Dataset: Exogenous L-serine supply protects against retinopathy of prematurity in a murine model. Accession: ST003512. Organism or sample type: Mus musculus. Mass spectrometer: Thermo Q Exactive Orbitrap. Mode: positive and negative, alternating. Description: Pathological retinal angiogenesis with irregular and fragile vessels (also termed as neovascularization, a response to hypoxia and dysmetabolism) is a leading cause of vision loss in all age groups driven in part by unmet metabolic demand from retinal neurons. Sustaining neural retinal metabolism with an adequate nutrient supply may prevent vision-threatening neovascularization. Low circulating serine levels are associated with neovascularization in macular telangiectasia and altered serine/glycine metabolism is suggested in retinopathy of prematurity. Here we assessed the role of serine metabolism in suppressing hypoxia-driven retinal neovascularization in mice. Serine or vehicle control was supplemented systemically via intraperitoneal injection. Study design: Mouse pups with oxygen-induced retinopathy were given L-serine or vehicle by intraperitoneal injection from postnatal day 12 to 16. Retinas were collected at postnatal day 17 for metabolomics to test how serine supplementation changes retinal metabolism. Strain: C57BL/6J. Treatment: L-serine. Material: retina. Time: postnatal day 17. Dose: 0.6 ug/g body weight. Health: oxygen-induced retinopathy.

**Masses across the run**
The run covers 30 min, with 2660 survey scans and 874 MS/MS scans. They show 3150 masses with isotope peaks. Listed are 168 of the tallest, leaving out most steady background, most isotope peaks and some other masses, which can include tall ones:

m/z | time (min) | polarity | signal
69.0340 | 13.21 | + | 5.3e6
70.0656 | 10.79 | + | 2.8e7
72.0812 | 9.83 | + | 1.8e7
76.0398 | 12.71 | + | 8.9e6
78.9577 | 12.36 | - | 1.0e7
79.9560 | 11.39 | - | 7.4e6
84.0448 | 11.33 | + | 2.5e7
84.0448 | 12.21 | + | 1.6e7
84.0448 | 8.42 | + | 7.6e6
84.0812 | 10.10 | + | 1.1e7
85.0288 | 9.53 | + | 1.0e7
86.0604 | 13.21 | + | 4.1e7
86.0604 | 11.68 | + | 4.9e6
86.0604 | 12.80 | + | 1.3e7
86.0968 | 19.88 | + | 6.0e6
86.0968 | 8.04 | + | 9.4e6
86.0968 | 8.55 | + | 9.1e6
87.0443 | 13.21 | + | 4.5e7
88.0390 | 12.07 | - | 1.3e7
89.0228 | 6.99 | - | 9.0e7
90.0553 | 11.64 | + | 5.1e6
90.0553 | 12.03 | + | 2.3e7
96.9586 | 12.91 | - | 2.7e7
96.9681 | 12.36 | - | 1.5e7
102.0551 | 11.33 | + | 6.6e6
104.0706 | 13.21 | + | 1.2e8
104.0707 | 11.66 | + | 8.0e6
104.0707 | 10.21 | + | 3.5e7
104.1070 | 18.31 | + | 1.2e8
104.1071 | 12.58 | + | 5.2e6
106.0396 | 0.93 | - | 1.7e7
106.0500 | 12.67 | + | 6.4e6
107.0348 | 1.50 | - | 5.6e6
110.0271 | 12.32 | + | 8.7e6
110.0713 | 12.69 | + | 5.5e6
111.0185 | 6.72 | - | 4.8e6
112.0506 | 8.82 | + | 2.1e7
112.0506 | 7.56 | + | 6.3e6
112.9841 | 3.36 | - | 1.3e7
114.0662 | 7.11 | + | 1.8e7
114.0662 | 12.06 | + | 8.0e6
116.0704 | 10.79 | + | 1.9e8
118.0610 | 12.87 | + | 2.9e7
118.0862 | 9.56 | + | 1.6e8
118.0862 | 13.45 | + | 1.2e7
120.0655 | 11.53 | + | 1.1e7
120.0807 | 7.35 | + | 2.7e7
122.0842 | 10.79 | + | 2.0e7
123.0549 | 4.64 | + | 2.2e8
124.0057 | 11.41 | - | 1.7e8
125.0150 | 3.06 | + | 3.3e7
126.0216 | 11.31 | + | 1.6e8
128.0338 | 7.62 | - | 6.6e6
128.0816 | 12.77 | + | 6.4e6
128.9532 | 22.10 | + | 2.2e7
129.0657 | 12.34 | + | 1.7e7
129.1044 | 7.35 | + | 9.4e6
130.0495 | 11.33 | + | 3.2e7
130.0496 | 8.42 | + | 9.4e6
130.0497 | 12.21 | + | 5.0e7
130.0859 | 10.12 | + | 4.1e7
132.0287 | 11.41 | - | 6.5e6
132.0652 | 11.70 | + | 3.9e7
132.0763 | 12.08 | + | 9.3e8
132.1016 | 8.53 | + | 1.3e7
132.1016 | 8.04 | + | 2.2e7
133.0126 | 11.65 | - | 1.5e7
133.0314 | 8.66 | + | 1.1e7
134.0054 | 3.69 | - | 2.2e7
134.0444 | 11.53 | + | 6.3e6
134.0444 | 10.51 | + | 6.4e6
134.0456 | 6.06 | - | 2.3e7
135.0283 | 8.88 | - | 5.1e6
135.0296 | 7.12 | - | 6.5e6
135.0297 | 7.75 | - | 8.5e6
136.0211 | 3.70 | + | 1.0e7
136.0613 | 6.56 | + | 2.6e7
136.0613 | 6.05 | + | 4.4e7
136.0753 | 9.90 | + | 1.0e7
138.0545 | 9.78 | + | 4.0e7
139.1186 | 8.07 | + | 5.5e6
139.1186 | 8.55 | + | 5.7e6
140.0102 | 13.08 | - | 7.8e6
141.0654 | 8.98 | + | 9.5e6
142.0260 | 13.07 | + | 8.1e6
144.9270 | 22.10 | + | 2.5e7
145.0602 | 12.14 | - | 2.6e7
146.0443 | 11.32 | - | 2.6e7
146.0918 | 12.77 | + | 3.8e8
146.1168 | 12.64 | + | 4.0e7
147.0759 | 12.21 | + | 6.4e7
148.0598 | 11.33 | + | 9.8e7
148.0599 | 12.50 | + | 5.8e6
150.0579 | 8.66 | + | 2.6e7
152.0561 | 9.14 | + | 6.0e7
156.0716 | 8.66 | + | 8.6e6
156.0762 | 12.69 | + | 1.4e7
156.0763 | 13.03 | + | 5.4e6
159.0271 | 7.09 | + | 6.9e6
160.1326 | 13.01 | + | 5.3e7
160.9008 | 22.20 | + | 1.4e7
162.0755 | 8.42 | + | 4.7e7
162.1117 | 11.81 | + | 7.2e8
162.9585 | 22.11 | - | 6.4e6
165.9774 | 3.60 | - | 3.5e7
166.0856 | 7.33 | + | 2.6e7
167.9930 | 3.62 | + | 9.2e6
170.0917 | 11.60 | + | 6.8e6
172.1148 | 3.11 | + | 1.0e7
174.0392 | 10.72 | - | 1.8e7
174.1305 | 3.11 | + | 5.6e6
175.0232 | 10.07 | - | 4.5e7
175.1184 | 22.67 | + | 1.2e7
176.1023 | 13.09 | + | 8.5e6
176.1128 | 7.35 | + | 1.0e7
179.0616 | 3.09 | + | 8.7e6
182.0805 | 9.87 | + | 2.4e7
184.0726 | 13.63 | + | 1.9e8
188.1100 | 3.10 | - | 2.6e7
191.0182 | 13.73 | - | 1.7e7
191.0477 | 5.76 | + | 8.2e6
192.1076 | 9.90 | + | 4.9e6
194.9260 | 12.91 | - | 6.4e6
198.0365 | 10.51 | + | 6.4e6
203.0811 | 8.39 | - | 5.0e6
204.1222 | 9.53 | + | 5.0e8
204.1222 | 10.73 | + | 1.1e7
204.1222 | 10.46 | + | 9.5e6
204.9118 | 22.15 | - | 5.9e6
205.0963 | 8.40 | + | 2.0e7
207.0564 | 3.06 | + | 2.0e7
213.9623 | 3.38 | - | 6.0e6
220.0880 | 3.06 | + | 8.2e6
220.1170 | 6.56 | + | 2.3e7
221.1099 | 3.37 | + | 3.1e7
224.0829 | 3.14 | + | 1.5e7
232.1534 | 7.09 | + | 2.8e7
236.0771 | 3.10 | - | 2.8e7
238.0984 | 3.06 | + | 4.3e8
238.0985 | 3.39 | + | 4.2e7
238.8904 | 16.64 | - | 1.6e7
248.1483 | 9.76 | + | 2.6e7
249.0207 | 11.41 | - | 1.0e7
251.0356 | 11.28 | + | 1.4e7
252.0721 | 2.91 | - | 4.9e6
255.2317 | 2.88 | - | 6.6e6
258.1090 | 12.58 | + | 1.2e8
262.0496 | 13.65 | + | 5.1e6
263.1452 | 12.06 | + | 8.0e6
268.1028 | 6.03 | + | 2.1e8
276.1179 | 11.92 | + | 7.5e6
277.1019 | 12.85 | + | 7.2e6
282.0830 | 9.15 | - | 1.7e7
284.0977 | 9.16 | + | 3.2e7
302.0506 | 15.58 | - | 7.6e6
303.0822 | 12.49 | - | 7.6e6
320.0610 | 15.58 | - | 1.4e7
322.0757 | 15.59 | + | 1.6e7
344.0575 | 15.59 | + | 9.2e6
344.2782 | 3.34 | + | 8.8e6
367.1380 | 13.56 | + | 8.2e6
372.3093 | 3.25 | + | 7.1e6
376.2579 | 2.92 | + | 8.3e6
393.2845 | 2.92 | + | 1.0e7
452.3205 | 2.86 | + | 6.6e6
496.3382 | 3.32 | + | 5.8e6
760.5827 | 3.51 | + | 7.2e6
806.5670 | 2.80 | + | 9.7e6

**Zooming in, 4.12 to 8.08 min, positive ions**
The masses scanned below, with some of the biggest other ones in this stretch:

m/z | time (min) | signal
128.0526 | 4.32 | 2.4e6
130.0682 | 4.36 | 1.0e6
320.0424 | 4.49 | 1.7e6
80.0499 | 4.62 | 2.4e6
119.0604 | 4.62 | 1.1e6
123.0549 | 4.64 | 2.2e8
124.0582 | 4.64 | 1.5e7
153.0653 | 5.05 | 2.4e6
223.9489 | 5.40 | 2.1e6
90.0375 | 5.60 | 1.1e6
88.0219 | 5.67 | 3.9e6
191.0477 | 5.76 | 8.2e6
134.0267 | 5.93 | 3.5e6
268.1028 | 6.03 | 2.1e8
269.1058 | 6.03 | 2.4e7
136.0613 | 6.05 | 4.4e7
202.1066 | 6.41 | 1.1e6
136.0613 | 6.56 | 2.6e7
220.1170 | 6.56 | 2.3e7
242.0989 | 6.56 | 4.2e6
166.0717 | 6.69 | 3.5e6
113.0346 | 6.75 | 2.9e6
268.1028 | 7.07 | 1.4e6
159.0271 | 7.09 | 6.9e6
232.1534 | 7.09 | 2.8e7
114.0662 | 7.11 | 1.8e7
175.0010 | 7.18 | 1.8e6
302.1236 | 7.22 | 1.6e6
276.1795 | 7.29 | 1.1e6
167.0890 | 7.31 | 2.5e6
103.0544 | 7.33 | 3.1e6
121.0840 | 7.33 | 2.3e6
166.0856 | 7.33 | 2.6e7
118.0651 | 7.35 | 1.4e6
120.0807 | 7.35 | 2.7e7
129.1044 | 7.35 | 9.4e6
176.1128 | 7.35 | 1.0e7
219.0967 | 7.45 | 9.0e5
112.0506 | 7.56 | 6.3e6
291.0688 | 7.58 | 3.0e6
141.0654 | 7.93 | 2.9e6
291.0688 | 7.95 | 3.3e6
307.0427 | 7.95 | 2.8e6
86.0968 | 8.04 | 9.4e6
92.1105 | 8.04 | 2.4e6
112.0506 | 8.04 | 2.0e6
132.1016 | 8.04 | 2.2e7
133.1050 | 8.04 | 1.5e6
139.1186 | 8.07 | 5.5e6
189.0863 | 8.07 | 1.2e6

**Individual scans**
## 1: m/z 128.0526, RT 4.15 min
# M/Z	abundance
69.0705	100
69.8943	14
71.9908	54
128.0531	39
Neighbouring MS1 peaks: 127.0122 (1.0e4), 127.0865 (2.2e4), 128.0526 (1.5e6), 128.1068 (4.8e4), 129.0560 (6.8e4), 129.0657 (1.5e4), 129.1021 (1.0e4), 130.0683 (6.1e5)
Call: Ion formula C6H10NS+; adduct and structure open.
Ranked candidates for C6H9NS [M+H]+: 4-Pentenyl isothiocyanate, C=CCCCN=C=S (0.41); 1-isothiocyanato-3-methylbut-2-ene, CC(C)=CCN=C=S (0.19); 2-butyliminoethenethione, CCCCN=C=C=S (0.05); C=CC(C)CN=C=S (0.05); none of these (0.30)
Peak formulas, by exact mass: 69.0705 C5H9+ loss of CHNS; 71.9908 C2H2NS+ loss of C4H8; 128.0531 C6H10NS+ (precursor)

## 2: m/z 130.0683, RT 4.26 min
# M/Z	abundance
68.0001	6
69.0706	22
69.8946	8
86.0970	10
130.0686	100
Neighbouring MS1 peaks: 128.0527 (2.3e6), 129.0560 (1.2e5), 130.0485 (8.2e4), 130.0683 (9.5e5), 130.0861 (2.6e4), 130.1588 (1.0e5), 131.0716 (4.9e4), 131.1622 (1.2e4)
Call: Ion formula C6H12NS+; adduct and structure open.
Ranked candidates for C6H11NS [M+H]+: Pentyl isothiocyanate, CCCCCN=C=S (0.11); none of these (0.89)
Peak formulas, by exact mass: 69.0706 C5H9+ loss of CH3NS; 86.0970 C5H12N+ loss of CS; 130.0686 C6H12NS+ (precursor)

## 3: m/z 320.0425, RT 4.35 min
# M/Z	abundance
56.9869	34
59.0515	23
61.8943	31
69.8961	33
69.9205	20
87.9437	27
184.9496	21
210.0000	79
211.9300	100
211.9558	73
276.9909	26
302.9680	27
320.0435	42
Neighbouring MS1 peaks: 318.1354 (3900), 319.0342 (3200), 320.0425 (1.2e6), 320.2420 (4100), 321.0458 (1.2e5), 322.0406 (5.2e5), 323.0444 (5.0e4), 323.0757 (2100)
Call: Reads as inorganic or metal-containing ion.

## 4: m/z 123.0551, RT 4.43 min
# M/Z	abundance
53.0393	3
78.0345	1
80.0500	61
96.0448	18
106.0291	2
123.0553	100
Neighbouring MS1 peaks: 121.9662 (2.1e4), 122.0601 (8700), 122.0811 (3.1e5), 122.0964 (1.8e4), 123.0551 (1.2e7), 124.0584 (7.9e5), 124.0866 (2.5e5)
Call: Neutral formula C6H6N2O ([M+H]+); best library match Nicotinamide, SMILES NC(=O)c1cccnc1.
Peak formulas, by exact mass: 53.0393 C4H5+ loss of C2H2N2O; 78.0345 C5H4N+ loss of CH3NO; 80.0500 C5H6N+ loss of HNCO; 96.0448 C5H6NO+ loss of HCN; 106.0291 C6H4NO+ loss of NH3; 123.0553 C6H7N2O+ (precursor)

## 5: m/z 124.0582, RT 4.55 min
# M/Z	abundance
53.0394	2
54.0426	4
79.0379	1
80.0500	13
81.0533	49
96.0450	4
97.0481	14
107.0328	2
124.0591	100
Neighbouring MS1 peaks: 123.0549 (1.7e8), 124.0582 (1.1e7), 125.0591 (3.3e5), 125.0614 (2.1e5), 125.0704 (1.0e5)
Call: Ion formula C6H7N2O+; adduct and structure open. What was isolated is the M+1 isotope of that ion.

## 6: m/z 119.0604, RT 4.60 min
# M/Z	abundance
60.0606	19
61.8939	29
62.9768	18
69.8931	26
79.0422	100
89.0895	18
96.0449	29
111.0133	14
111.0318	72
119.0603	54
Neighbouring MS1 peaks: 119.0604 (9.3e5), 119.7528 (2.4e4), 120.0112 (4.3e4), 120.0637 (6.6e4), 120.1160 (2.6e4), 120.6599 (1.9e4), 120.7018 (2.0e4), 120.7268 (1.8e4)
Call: Best ion formula, uncertain: C7H7N2+. A better scan would help confirm this. Some main peaks are unassigned, so the spectrum may be mixed.

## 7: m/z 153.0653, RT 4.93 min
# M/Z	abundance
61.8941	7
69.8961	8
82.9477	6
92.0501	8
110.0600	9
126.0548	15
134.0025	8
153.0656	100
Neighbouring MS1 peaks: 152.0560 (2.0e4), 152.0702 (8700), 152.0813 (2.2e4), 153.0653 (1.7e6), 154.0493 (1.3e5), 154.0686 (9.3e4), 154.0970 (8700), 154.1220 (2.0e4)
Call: Likely formula C7H8N2O2 ([M+H]+, ion C7H9N2O2+).
Ranked candidates for C7H8N2O2 [M+H]+: N1-Methyl-2-pyridone-5-carboxamide, Cn1cc(C(N)=O)ccc1=O (0.46); none of these (0.54)
Peak formulas, by exact mass: 92.0501 C6H6N+ loss of CH3NO2; 110.0600 C6H8NO+ loss of HNCO; 126.0548 C6H8NO2+ loss of HCN; 153.0656 C7H9N2O2+ (precursor)

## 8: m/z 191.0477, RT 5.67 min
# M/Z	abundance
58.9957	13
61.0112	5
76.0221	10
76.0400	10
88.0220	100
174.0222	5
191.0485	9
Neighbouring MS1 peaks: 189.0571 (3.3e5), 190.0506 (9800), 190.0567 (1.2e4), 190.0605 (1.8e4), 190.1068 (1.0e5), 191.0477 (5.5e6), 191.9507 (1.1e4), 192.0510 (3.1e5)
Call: Likely formula C6H10N2O3S ([M+H]+, ion C6H11N2O3S+).
Ranked candidates for C6H10N2O3S [M+H]+: 2-[[(4R)-1,3-thiazolidine-4-carbonyl]amino]acetic acid, O=C(O)CNC(=O)C1CSCN1 (in silico) (0.19); none of these (0.81)
Peak formulas, by exact mass: 58.9957 C2H3S+ loss of C4H8N2O3; 61.0112 C2H5S+ loss of C4H6N2O3; 76.0221 C2H6NS+ loss of C4H5NO3; 76.0400 C2H6NO2+ loss of C4H5NOS; 88.0220 C3H6NS+ loss of C3H5NO3; 174.0222 C6H8NO3S+ loss of NH3; 191.0485 C6H11N2O3S+ (precursor)

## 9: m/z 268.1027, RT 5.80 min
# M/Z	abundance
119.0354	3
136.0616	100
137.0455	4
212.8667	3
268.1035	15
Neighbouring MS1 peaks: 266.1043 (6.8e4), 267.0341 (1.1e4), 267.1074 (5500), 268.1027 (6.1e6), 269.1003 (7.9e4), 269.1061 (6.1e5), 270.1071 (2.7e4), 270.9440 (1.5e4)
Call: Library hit: Adenosine; C10H13N5O4; [M+H]+; Nc1ncnc2c1ncn2C1OC(CO)C(O)C1O.
Peak formulas, by exact mass: 119.0354 C5H3N4+ loss of C5H11NO4; 136.0616 C5H6N5+ protonated adenine; 137.0455 C5H5N4O+ loss of C5H9NO3; 268.1035 C10H14N5O4+ (precursor)

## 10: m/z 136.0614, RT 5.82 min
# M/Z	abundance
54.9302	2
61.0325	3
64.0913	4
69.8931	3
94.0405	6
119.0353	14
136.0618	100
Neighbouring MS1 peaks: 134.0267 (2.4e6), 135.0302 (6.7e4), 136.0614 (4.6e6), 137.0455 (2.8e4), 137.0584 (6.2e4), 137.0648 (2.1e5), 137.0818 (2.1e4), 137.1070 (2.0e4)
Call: Appears at about the same time as scan 9, whose fragments include this mass, so it may be a piece broken off in the ion source. Without that clue: Ion formula C5H6N5+; adduct and structure open.
Peak formulas, by exact mass: 94.0405 C4H4N3+ loss of CH2N2; 119.0353 C5H3N4+ loss of NH3; 136.0618 C5H6N5+ (precursor)

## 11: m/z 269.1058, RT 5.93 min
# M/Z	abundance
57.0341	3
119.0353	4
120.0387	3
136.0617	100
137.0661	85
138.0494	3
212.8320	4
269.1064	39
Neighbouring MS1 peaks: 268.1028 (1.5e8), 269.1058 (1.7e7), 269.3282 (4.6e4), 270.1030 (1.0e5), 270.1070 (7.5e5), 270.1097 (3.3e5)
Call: Best ion formula, uncertain: C10H14N5O4+. What was isolated is the M+1 isotope of that ion.

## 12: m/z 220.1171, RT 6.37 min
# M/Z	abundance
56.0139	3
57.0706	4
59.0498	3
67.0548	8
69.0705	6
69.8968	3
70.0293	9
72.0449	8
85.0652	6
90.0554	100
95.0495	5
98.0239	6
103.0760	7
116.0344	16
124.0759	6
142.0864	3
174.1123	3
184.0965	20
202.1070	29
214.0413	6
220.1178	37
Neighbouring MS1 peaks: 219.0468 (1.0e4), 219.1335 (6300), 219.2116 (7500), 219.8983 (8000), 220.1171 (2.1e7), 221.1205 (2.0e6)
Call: C9H17NO5, seen as [M+H]+. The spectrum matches pantothenic acid, O=C(NCCC(=O)O)C(O)C(C)(C)CO (MSI level 2).
Peak formulas, by exact mass: 57.0706 C4H9+ loss of C5H9NO5; 59.0498 C3H7O+ loss of C6H11NO4; 67.0548 C5H7+ loss of C4H11NO5; 69.0705 C5H9+ loss of C4H9NO5; 70.0293 C3H4NO+ loss of C6H14O4; 72.0449 C3H6NO+ loss of C6H12O4; 85.0652 C5H9O+ loss of C4H9NO4; 90.0554 C3H8NO2+ loss of C6H10O3; 95.0495 C6H7O+; 98.0239 C4H4NO2+; 103.0760 C5H11O2+ (piece *C(O)C(C)(C)CO); 116.0344 C4H6NO3+ (piece *C(=O)NCCC(=O)O); 124.0759 C7H10NO+; 142.0864 C7H12NO2+ loss of C2H6O3; 174.1123 C8H16NO3+ loss of CH2O2; 184.0965 C9H14NO3+ loss of 2 H2O; 202.1070 C9H16NO4+ loss of H2O; 220.1178 C9H18NO5+ (precursor)

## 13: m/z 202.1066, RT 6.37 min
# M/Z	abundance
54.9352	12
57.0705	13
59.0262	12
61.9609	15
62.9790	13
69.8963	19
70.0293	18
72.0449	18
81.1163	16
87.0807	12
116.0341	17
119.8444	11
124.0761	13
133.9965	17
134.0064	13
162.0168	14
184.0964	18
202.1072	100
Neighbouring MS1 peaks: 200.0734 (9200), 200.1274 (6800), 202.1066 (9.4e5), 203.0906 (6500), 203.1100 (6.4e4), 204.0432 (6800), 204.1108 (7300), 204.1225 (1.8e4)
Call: Ion formula C9H16NO4+; adduct and structure open. A better scan would help confirm this.

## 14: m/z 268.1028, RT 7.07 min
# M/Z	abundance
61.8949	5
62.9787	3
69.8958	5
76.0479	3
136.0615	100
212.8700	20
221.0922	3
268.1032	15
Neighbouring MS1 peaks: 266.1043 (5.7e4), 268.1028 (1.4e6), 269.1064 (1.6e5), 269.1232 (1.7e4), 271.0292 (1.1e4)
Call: Best ion formula, uncertain: C10H14N5O4+.
Ranked candidates for C10H13N5O4 [M+H]+: 2-(hydroxymethyl)-5-(2-imino-1H-purin-9-yl)oxolane-3,4-diol, N=c1nc2c(c[nH]1)ncn2C1OC(CO)C(O)C1O (0.11); 2-(6-aminopurin-9-yl)-5-methoxyoxolane-3,4-diol, COC1OC(n2cnc3c(N)ncnc32)C(O)C1O (0.08); Adenosine, Nc1ncnc2c1ncn2C1OC(CO)C(O)C1O (0.07); none of these (0.74)
Peak formulas, by exact mass: 136.0615 C5H6N5+ loss of C5H8O4; 268.1032 C10H14N5O4+ (precursor)

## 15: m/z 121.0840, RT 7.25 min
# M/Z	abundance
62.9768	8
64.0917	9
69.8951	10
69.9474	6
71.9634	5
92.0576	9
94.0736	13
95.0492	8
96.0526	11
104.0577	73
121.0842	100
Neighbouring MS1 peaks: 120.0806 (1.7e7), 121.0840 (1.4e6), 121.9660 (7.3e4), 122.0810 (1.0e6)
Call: Best ion formula, uncertain: C8H10N+. What was isolated is the M+1 isotope of that ion.

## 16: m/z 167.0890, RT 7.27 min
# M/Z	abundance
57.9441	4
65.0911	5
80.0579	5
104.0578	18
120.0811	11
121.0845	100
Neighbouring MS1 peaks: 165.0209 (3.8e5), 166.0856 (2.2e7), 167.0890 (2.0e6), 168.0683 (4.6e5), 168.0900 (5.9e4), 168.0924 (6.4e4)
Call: Ion formula C9H12NO2+; adduct and structure open. What was isolated is the M+1 isotope of that ion.

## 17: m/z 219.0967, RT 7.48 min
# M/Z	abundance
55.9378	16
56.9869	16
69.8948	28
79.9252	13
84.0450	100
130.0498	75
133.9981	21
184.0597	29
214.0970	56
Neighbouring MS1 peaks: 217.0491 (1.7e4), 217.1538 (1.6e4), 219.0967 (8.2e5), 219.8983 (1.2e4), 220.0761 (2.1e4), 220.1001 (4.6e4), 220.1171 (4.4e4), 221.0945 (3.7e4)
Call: Likely formula C8H14N2O5 ([M+H]+, ion C8H15N2O5+).
Peak formulas, by exact mass: 84.0450 C4H6NO+ loss of C4H9NO4; 130.0498 C5H8NO3+ loss of C3H7NO2; 184.0597 C8H10NO4+ loss of H2O + NH3

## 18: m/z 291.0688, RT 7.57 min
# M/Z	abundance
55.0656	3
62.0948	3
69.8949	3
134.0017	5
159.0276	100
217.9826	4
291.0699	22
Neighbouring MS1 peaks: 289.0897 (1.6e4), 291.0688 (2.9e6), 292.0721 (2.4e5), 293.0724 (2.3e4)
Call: Tentatively Inosine, O=c1nc[nH]c2c1ncn2C1OC(CO)C(O)C1O or a related isomer (C10H12N4O5, [M+Na]+).
Ranked candidates for C10H12N4O5 [M+Na]+: Inosine, O=c1nc[nH]c2c1ncn2C1OC(CO)C(O)C1O (0.48); none of these (0.52)
Peak formulas, by exact mass: 159.0276 C5H4N4NaO+ loss of C5H8O4; 291.0699 C10H12N4NaO5+ (precursor)

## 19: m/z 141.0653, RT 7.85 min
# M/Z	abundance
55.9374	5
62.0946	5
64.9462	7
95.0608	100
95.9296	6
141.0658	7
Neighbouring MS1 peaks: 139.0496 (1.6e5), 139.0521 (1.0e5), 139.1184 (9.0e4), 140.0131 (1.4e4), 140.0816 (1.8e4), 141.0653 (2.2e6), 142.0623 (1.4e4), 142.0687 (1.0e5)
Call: Likely formula C6H8N2O2 ([M+H]+, ion C6H9N2O2+).
Ranked candidates for C6H8N2O2 [M+H]+: Methylimidazoleacetic acid, Cn1cnc(CC(=O)O)c1 (0.32); none of these (0.68)
Peak formulas, by exact mass: 95.0608 C5H7N2+ loss of CH2O2; 141.0658 C6H9N2O2+ (precursor)

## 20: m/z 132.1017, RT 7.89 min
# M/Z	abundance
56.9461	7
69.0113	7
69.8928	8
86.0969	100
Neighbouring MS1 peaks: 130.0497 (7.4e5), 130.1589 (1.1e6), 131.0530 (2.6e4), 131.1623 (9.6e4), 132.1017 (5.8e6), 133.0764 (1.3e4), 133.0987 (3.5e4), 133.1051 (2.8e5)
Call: Likely formula C6H13NO2 ([M+H]+, ion C6H14NO2+).
Ranked candidates for C6H13NO2 [M+H]+: Isoleucine, CCC(C)C(N)C(=O)O (0.27); Leucine, CC(C)CC(N)C(=O)O (0.05); none of these (0.68)
Peak formulas, by exact mass: 86.0969 C5H12N+ loss of CH2O2

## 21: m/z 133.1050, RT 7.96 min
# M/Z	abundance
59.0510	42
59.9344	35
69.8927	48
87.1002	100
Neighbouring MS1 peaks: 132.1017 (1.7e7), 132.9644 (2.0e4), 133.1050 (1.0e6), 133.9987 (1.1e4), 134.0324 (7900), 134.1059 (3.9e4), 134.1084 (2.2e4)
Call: Best ion formula, uncertain: C6H14NO2+. What was isolated is the M+1 isotope of that ion.

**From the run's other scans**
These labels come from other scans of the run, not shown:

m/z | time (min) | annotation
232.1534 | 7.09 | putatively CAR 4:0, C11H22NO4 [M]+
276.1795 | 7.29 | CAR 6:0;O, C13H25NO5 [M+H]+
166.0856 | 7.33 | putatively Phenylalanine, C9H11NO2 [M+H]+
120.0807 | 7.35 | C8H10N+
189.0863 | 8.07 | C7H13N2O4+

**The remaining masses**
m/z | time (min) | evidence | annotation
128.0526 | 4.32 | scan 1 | C6H10NS+
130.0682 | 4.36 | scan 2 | C6H12NS+
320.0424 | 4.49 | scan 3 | probably an inorganic or metal-containing ion
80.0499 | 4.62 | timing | probably an in-source fragment of the molecule that gives 123.0549 (putatively Nicotinamide)
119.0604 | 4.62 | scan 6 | tentatively C7H7N2+ (the spectrum may be mixed)
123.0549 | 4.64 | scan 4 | putatively Nicotinamide, C6H6N2O [M+H]+
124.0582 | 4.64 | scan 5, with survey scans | probably an isotope peak of 123.0549
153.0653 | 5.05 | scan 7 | probably C7H8N2O2 [M+H]+
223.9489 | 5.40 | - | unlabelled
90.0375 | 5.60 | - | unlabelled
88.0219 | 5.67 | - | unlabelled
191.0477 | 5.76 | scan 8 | probably C6H10N2O3S [M+H]+
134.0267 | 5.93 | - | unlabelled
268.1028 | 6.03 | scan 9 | putatively Adenosine, C10H13N5O4 [M+H]+
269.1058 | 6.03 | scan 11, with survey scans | probably an isotope peak of 268.1028
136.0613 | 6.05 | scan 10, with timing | C5H6N5+, probably an in-source fragment of the molecule that gives 268.1028 (putatively Adenosine)
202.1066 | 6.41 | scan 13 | probably C9H16NO4+
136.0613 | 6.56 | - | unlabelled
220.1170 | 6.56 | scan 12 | putatively pantothenic acid, C9H17NO5 [M+H]+
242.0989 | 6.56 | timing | probably [M+Na]+ of the molecule that gives 220.1170 (putatively pantothenic acid)
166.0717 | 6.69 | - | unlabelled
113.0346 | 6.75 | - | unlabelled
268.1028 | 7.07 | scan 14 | tentatively C10H14N5O4+
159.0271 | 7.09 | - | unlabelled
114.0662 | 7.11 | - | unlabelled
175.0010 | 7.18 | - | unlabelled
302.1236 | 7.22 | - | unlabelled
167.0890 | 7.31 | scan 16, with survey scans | probably an isotope peak of 166.0856
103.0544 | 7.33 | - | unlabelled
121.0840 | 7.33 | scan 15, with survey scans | probably an isotope peak of 120.0807
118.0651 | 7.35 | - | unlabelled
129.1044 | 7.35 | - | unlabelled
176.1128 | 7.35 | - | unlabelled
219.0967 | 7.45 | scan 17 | probably C8H14N2O5 [M+H]+
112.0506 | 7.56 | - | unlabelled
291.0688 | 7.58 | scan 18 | tentatively Inosine or an isomer, C10H12N4O5 [M+Na]+
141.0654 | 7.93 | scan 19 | probably C6H8N2O2 [M+H]+
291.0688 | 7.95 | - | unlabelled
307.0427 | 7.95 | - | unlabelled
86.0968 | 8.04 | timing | probably an in-source fragment of the molecule that gives 132.1016 (C6H13NO2)
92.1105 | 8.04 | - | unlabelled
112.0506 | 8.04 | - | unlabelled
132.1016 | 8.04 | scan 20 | probably C6H13NO2 [M+H]+
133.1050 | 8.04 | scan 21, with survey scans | probably an isotope peak of 132.1016
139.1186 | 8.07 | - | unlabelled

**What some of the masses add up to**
- At 4.64 min, 2 masses probably come from one molecule, putatively Nicotinamide (C6H6N2O): 123.0549 [M+H]+ and 80.0499 fragment.
- At 6.03 min, 2 masses probably come from one molecule, putatively Adenosine (C10H13N5O4): 268.1028 [M+H]+ and 136.0613 fragment.
- At 6.56 min, 2 masses probably come from one molecule, putatively pantothenic acid (C9H17NO5): 220.1170 [M+H]+ and 242.0989 [M+Na]+.
- At 8.04 min, 2 masses probably come from one molecule, C6H13NO2: 132.1016 [M+H]+ and 86.0968 fragment.